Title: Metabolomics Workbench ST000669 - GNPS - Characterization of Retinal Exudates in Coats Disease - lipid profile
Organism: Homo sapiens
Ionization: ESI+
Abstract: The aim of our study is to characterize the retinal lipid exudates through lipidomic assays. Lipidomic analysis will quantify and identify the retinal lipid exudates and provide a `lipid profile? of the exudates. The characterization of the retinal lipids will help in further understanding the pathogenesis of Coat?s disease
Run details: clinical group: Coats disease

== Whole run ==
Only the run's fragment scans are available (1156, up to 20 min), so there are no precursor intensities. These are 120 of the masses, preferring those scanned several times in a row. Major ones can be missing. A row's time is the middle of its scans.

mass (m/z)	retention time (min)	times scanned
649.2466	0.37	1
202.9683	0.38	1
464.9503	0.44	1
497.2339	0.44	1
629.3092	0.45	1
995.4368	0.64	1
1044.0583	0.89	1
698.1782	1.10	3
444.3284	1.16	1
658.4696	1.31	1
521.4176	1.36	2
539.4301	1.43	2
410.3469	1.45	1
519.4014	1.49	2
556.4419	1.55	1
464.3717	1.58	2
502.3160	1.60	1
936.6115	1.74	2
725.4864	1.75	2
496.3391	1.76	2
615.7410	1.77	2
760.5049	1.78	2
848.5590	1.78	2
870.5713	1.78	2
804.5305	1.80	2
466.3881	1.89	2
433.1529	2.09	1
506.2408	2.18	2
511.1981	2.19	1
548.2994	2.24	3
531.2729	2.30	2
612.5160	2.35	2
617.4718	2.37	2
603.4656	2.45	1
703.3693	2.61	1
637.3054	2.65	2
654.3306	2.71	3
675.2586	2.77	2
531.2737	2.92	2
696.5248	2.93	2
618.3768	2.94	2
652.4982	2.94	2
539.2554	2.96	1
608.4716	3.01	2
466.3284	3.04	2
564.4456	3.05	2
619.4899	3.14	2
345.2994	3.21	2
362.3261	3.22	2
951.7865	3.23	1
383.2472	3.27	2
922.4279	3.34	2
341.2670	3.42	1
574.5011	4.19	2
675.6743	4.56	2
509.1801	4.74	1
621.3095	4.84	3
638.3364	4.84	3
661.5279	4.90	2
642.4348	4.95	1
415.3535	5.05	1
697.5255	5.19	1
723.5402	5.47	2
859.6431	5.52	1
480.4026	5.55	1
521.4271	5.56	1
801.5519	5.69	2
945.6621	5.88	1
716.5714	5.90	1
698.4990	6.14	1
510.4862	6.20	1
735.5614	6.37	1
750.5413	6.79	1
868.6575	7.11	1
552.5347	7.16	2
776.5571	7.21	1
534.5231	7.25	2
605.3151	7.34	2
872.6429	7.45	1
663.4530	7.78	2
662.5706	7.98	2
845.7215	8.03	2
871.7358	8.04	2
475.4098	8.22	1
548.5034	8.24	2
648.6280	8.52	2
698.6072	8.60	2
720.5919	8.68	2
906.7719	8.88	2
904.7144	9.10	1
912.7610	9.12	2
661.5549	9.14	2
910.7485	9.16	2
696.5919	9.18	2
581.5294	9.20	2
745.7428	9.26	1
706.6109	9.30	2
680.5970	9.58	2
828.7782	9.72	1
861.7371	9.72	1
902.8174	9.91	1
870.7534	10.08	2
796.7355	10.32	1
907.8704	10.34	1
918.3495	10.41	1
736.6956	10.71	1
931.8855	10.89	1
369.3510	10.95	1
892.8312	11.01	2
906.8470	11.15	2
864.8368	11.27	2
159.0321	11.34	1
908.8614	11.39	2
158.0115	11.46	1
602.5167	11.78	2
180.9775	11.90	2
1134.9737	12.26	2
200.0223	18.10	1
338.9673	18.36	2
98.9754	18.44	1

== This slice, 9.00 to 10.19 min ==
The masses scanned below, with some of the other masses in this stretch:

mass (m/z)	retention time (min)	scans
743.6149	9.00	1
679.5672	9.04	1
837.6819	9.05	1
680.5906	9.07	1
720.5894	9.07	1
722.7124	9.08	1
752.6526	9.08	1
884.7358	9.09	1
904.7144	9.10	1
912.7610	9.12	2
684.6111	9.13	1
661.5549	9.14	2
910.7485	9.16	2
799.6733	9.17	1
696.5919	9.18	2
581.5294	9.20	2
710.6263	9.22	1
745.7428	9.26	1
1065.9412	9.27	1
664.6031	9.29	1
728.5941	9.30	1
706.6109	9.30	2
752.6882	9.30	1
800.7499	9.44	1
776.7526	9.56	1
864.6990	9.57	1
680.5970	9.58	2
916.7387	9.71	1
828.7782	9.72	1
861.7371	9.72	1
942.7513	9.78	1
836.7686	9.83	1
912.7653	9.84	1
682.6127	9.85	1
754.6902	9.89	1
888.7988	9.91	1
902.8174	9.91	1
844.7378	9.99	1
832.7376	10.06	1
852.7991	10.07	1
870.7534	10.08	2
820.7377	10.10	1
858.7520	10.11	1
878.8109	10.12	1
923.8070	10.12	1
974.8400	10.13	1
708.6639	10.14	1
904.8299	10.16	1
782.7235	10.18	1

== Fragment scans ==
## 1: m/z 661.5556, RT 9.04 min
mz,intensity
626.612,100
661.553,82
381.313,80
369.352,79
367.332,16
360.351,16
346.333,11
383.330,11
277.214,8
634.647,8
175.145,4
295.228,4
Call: Ion formula probably C45H73O3+. Likely class: Steroids and steroid derivatives.
Peaks:
  277.214 C18H29O2+
  295.228 C18H31O3+
  369.352 C27H45+
  381.313 C27H41O+
  383.330 C27H43O+
  661.553 precursor

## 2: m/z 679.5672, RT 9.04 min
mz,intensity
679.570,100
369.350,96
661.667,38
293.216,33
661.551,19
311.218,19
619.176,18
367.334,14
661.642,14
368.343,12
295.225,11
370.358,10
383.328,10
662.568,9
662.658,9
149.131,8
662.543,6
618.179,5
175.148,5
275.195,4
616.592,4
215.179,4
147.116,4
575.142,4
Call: Ion formula probably C45H75O4+. Likely class: Steroids and steroid derivatives.
Peaks:
  147.116 C11H15+
  175.148 C13H19+
  215.179 C16H23+
  295.225 C18H31O3+
  367.334 C27H43+
  368.343 C27H44+•
  369.350 C27H45+
  370.358 C27H46+•
  661.551 C45H73O3+ (loss of H2O)
  679.570 precursor

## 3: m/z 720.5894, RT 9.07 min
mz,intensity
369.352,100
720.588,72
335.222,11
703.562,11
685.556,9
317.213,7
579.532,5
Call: [M+NH4]+ of C47H74O4; best candidate, uncertain: CCCCCC(O)C=CC1C(=O)C=CC1CC=CCCCC(=O)OC1CCC2(C)C(=CCC3C2CCC2(C)C(C(C)CCCC(C)C)CCC32)C1. Likely class: Steroids and steroid derivatives.
Peaks:
  335.222 C20H31O4+
  369.352 C27H45+
  579.532 C37H71O4+
  685.556 C47H73O3+ (loss of H2O + NH3)
  703.562 C47H75O4+ (loss of NH3)
  720.588 precursor
Possible structures for C47H74O4 [M+NH4]+ (probability):
  CCCCCC(O)C=CC1C(=O)C=CC1CC=CCCCC(=O)OC1CCC2(C)C(=CCC3C2CCC2(C)C(C(C)CCCC(C)C)CCC32)C1 (61%)
  none of these (39%)

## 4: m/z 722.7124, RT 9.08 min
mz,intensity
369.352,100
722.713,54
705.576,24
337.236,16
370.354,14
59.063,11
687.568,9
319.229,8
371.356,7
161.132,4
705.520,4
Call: Ranked ion formulas (unconfirmed): C50H92NO+, score 0.28.

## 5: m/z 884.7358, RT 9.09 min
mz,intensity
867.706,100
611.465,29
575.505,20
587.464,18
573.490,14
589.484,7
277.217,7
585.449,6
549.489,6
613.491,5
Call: C55H98NO7+; most likely C55H94O7 as [M+NH4]+. No structure assigned. Likely class: Glycerolipids.
Peaks:
  277.217 C18H29O2+
  549.489 C35H65O4+
  573.490 C37H65O4+
  575.505 C37H67O4+
  585.449 C37H61O5+
  587.464 C37H63O5+
  589.484 C37H65O5+
  611.465 C39H63O5+
  867.706 C55H95O7+ (loss of NH3)

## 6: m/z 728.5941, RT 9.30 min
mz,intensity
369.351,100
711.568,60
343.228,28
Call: A weak lead: CE 22:7;O, C49H74O3, [M+NH4]+.
Peaks:
  343.228 C22H31O3+
  369.351 C27H45+
  711.568 C49H75O3+ (loss of NH3)

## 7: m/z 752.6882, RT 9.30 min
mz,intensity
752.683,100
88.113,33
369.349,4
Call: By mass alone: 88.113 C5H14N+. Ranked ion formulas (unconfirmed): C50H90NO3+, score 0.73.

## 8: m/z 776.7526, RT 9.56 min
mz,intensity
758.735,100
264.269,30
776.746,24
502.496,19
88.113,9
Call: [M+H]+ of C50H97NO4; a weak lead is CCCCCCCCCCCCCC=CC(O)C(COC(=O)CCCCCCCCCCCCCCC)NC(=O)CCCCCCCCCCCCCCC or something close to it. Likely class: Fatty Acyls.
Peaks:
  88.113 C5H14N+
  264.269 C18H34N+
  502.496 C34H64NO+
  758.735 C50H96NO3+ (loss of H2O)
  776.746 precursor

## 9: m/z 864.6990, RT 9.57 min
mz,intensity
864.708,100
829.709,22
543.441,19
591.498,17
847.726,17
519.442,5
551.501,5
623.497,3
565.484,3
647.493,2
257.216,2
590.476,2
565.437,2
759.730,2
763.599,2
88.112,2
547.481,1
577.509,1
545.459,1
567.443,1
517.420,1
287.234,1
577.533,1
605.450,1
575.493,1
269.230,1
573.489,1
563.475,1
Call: Ion formula probably C53H95NNaO6+. Another ion of the same compound would help confirm this.
Peaks:
  88.112 C5H14N+
  287.234 C18H32NaO+
  517.420 C31H58NaO4+
  519.442 C33H59O4+
  545.459 C35H61O4+
  565.484 C35H65O5+
  567.443 C37H59O4+
  573.489 C37H65O4+
  605.450 C38H62NaO4+
  623.497 C39H68NaO4+
  864.708 precursor

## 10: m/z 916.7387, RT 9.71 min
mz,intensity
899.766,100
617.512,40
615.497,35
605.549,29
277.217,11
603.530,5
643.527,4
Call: The ion is C59H98NO6+. Likely class: Glycerolipids.
Peaks:
  277.217 C18H29O2+
  605.549 C39H73O4+
  615.497 C39H67O5+
  617.512 C39H69O5+
  643.527 C41H71O5+

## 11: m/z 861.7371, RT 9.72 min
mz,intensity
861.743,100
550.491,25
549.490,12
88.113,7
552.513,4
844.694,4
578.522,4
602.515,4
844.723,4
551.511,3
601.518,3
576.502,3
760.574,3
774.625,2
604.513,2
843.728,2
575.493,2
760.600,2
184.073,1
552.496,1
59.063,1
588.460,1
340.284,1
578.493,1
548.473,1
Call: Ion formula probably C53H98NO7+. The selected precursor is its M+1 isotope peak.

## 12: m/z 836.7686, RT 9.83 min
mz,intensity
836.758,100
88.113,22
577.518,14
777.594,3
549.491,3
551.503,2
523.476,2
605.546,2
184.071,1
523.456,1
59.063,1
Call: The ion is C52H102NO6+. This scan alone may not settle the call.

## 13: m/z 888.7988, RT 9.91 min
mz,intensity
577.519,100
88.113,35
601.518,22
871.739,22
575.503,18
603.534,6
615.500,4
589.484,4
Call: C56H106NO6+; most likely C56H102O6 as [M+NH4]+. No structure assigned.
Peaks:
  575.503 C37H67O4+
  577.519 C37H69O4+
  589.484 C37H65O5+
  601.518 C39H69O4+
  603.534 C39H71O4+

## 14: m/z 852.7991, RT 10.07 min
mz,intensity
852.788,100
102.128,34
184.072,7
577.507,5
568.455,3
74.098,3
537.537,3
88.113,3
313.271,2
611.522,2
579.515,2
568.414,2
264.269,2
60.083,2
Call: Ion formula probably C53H106NO6+.
Peaks:
  88.113 C5H14N+
  102.128 C6H16N+
  264.269 C18H34N+
  611.522 C37H71O6+

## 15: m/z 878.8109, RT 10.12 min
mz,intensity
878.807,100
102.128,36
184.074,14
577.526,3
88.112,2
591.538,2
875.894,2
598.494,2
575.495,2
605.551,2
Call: By mass alone: 102.128 C6H16N+, 88.112 C5H14N+.

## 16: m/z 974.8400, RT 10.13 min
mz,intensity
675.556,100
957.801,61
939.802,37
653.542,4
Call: Likely Anhydrosorbitol trioleate, CCCCCCCCC=CCCCCCCCC(=O)OCC(OC(=O)CCCCCCCC=CCCCCCCCC)C1OCC(O)C1OC(=O)CCCCCCCC=CCCCCCCCC or a close isomer (C60H108O8, [M+NH4]+). Likely class: Carboxylic acids and derivatives.
Peaks:
  675.556 C42H75O6+
  939.802 C60H107O7+ (loss of H2O + NH3)

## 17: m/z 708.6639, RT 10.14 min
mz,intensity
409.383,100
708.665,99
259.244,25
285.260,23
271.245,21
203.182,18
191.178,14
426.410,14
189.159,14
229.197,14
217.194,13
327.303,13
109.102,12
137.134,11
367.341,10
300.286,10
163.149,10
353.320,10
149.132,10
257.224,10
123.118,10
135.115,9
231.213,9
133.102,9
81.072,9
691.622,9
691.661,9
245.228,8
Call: By mass alone: 163.149 C12H19+, 149.132 C11H17+, 123.118 C9H15+.

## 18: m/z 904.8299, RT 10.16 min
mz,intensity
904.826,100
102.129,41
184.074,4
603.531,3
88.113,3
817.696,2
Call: Ion formula probably C57H110NO6+. This scan alone may not settle the call.
Peaks:
  603.531 C39H71O4+
  904.826 precursor

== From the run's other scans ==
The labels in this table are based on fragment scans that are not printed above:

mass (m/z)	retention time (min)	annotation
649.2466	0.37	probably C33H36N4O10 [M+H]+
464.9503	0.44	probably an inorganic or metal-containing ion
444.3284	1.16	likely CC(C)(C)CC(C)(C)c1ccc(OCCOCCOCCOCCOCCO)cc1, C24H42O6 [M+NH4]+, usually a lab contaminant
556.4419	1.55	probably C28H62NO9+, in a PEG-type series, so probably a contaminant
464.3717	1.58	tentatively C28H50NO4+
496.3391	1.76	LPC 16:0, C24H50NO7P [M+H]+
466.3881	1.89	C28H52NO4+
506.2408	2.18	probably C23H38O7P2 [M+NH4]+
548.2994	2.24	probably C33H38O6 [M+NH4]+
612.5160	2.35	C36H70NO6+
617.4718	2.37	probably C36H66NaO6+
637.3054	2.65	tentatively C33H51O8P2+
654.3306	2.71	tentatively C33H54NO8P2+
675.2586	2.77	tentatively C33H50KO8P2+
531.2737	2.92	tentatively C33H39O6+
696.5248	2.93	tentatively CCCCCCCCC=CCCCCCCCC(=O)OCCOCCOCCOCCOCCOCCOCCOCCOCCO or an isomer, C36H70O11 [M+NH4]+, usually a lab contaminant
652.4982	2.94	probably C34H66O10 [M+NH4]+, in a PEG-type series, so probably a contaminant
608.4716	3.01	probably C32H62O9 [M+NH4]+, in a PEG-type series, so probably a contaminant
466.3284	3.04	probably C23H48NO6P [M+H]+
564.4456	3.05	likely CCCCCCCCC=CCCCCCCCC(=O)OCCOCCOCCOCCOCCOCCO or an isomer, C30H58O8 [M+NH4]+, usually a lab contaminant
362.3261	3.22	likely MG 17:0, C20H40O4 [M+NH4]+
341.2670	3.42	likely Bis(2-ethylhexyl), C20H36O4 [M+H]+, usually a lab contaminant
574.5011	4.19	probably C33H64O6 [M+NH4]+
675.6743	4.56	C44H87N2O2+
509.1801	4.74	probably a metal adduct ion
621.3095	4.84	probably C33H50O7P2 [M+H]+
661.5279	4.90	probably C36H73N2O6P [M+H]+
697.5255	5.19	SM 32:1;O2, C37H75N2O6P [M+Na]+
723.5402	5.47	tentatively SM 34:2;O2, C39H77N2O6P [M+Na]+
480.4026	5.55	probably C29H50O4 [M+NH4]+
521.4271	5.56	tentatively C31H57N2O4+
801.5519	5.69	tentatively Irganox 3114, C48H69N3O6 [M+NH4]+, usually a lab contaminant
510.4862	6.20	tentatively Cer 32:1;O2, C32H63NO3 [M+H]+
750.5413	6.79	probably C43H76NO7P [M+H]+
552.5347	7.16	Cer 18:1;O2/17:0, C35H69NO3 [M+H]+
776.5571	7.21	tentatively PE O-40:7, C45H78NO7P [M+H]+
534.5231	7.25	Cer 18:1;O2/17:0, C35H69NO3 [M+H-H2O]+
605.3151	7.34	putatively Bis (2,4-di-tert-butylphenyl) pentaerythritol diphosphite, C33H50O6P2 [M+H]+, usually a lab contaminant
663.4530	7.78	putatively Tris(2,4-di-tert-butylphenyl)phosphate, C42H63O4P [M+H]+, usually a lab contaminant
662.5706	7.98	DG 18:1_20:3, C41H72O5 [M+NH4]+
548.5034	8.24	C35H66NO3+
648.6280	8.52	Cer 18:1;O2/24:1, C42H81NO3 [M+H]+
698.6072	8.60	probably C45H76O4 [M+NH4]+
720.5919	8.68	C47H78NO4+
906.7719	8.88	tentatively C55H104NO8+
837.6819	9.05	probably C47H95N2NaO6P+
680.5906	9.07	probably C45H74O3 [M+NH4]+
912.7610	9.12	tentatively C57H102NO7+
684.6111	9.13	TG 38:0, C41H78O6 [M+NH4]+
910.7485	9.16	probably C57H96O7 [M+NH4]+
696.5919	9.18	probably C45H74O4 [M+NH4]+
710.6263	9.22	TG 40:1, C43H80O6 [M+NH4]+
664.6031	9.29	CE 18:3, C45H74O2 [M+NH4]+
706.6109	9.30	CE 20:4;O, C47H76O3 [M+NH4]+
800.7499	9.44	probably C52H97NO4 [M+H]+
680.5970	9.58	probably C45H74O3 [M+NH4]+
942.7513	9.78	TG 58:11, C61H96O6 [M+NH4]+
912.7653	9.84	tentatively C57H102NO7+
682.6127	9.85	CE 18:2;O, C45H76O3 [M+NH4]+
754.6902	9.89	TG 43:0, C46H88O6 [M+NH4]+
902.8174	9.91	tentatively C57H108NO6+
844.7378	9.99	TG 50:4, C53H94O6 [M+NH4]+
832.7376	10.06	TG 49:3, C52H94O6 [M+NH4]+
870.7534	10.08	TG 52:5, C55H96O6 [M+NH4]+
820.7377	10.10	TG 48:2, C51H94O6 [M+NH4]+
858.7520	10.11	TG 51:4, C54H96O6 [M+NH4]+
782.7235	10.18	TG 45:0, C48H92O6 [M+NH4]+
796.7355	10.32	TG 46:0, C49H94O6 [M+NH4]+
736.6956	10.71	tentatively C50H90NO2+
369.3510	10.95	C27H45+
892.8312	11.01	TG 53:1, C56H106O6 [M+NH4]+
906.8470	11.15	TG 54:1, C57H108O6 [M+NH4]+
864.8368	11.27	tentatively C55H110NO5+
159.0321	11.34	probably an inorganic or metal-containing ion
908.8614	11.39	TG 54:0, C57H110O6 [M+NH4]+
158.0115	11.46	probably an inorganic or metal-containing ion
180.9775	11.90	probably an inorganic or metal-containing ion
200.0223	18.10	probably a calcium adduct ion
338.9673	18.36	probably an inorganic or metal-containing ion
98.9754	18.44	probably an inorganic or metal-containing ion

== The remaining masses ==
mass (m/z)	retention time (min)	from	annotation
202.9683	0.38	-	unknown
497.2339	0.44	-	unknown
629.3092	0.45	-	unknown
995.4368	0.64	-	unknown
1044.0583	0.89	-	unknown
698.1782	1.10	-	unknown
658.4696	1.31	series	probably an ethoxylated polymer, in a series 44.026 Da apart in neutral mass
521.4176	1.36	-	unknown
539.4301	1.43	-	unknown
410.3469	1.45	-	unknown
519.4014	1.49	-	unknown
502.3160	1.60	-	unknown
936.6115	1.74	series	probably an ethoxylated polymer, in a series 44.026 Da apart in neutral mass
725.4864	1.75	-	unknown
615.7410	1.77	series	probably an ethoxylated polymer, in a series 44.026 Da apart in neutral mass
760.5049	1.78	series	probably an ethoxylated polymer, in a series 44.026 Da apart in neutral mass
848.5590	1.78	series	probably an ethoxylated polymer, in a series 44.026 Da apart in neutral mass
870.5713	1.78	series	probably an ethoxylated polymer, in a series 44.026 Da apart in neutral mass
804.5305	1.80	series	probably an ethoxylated polymer, in a series 44.026 Da apart in neutral mass
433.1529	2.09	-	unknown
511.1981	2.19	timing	probably [M+Na]+ of the molecule that gives 506.2408 (C23H38O7P2)
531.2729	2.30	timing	probably [M+H]+ of the molecule that gives 548.2994 (C33H38O6)
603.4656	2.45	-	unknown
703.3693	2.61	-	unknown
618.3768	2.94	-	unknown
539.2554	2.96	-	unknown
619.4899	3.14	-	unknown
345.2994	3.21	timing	probably [M+H]+ of the molecule that gives 362.3261 (likely MG 17:0)
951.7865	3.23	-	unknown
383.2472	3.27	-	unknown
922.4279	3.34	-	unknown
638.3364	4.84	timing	probably [M+NH4]+ of the molecule that gives 621.3095 (C33H50O7P2)
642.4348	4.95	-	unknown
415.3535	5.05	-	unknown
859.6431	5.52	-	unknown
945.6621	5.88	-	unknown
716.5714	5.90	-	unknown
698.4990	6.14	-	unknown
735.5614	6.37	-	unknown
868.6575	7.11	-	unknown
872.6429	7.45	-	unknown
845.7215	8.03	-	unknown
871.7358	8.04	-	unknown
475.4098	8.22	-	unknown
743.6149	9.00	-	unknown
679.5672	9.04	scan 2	tentatively C45H75O4+
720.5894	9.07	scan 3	tentatively CCCCCC(O)C=CC1C(=O)C=CC1CC=CCCCC(=O)OC1CCC2(C)C(=CCC3C2CCC2(C)C(C(C)CCCC(C)C)CCC32)C1, C47H74O4 [M+NH4]+
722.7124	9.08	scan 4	unknown
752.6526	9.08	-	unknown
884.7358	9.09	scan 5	probably C55H94O7 [M+NH4]+
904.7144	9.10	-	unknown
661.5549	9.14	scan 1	tentatively C45H73O3+
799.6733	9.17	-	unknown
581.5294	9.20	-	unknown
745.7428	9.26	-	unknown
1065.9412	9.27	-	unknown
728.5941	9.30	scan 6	tentatively CE 22:7;O, C49H74O3 [M+NH4]+
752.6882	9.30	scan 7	unknown
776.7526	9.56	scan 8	tentatively CCCCCCCCCCCCCC=CC(O)C(COC(=O)CCCCCCCCCCCCCCC)NC(=O)CCCCCCCCCCCCCCC or an isomer, C50H97NO4 [M+H]+
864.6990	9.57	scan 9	tentatively C53H95NNaO6+
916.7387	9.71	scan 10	C59H98NO6+
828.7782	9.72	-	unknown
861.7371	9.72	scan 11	perhaps an isotope peak of C53H98NO7+
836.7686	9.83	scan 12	probably C52H102NO6+
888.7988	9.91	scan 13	probably C56H102O6 [M+NH4]+
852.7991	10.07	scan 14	tentatively C53H106NO6+
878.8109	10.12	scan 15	unknown
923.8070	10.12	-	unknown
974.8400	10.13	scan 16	likely Anhydrosorbitol trioleate or an isomer, C60H108O8 [M+NH4]+, usually a lab contaminant
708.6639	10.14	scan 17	unknown
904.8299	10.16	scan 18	tentatively C57H110NO6+
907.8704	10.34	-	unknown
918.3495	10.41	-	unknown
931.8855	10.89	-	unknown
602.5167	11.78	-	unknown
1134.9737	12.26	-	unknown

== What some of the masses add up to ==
- At 2.18 min, 2 masses probably come from one molecule, C23H38O7P2: 506.2408 [M+NH4]+ and 511.1981 [M+Na]+.
- At 2.24 min, 2 masses probably come from one molecule, C33H38O6: 548.2994 [M+NH4]+ and 531.2729 [M+H]+.
- At 3.22 min, 2 masses probably come from one molecule, likely MG 17:0 (C20H40O4): 362.3261 [M+NH4]+ and 345.2994 [M+H]+.
- At 4.84 min, 2 masses probably come from one molecule, C33H50O7P2: 621.3095 [M+H]+ and 638.3364 [M+NH4]+.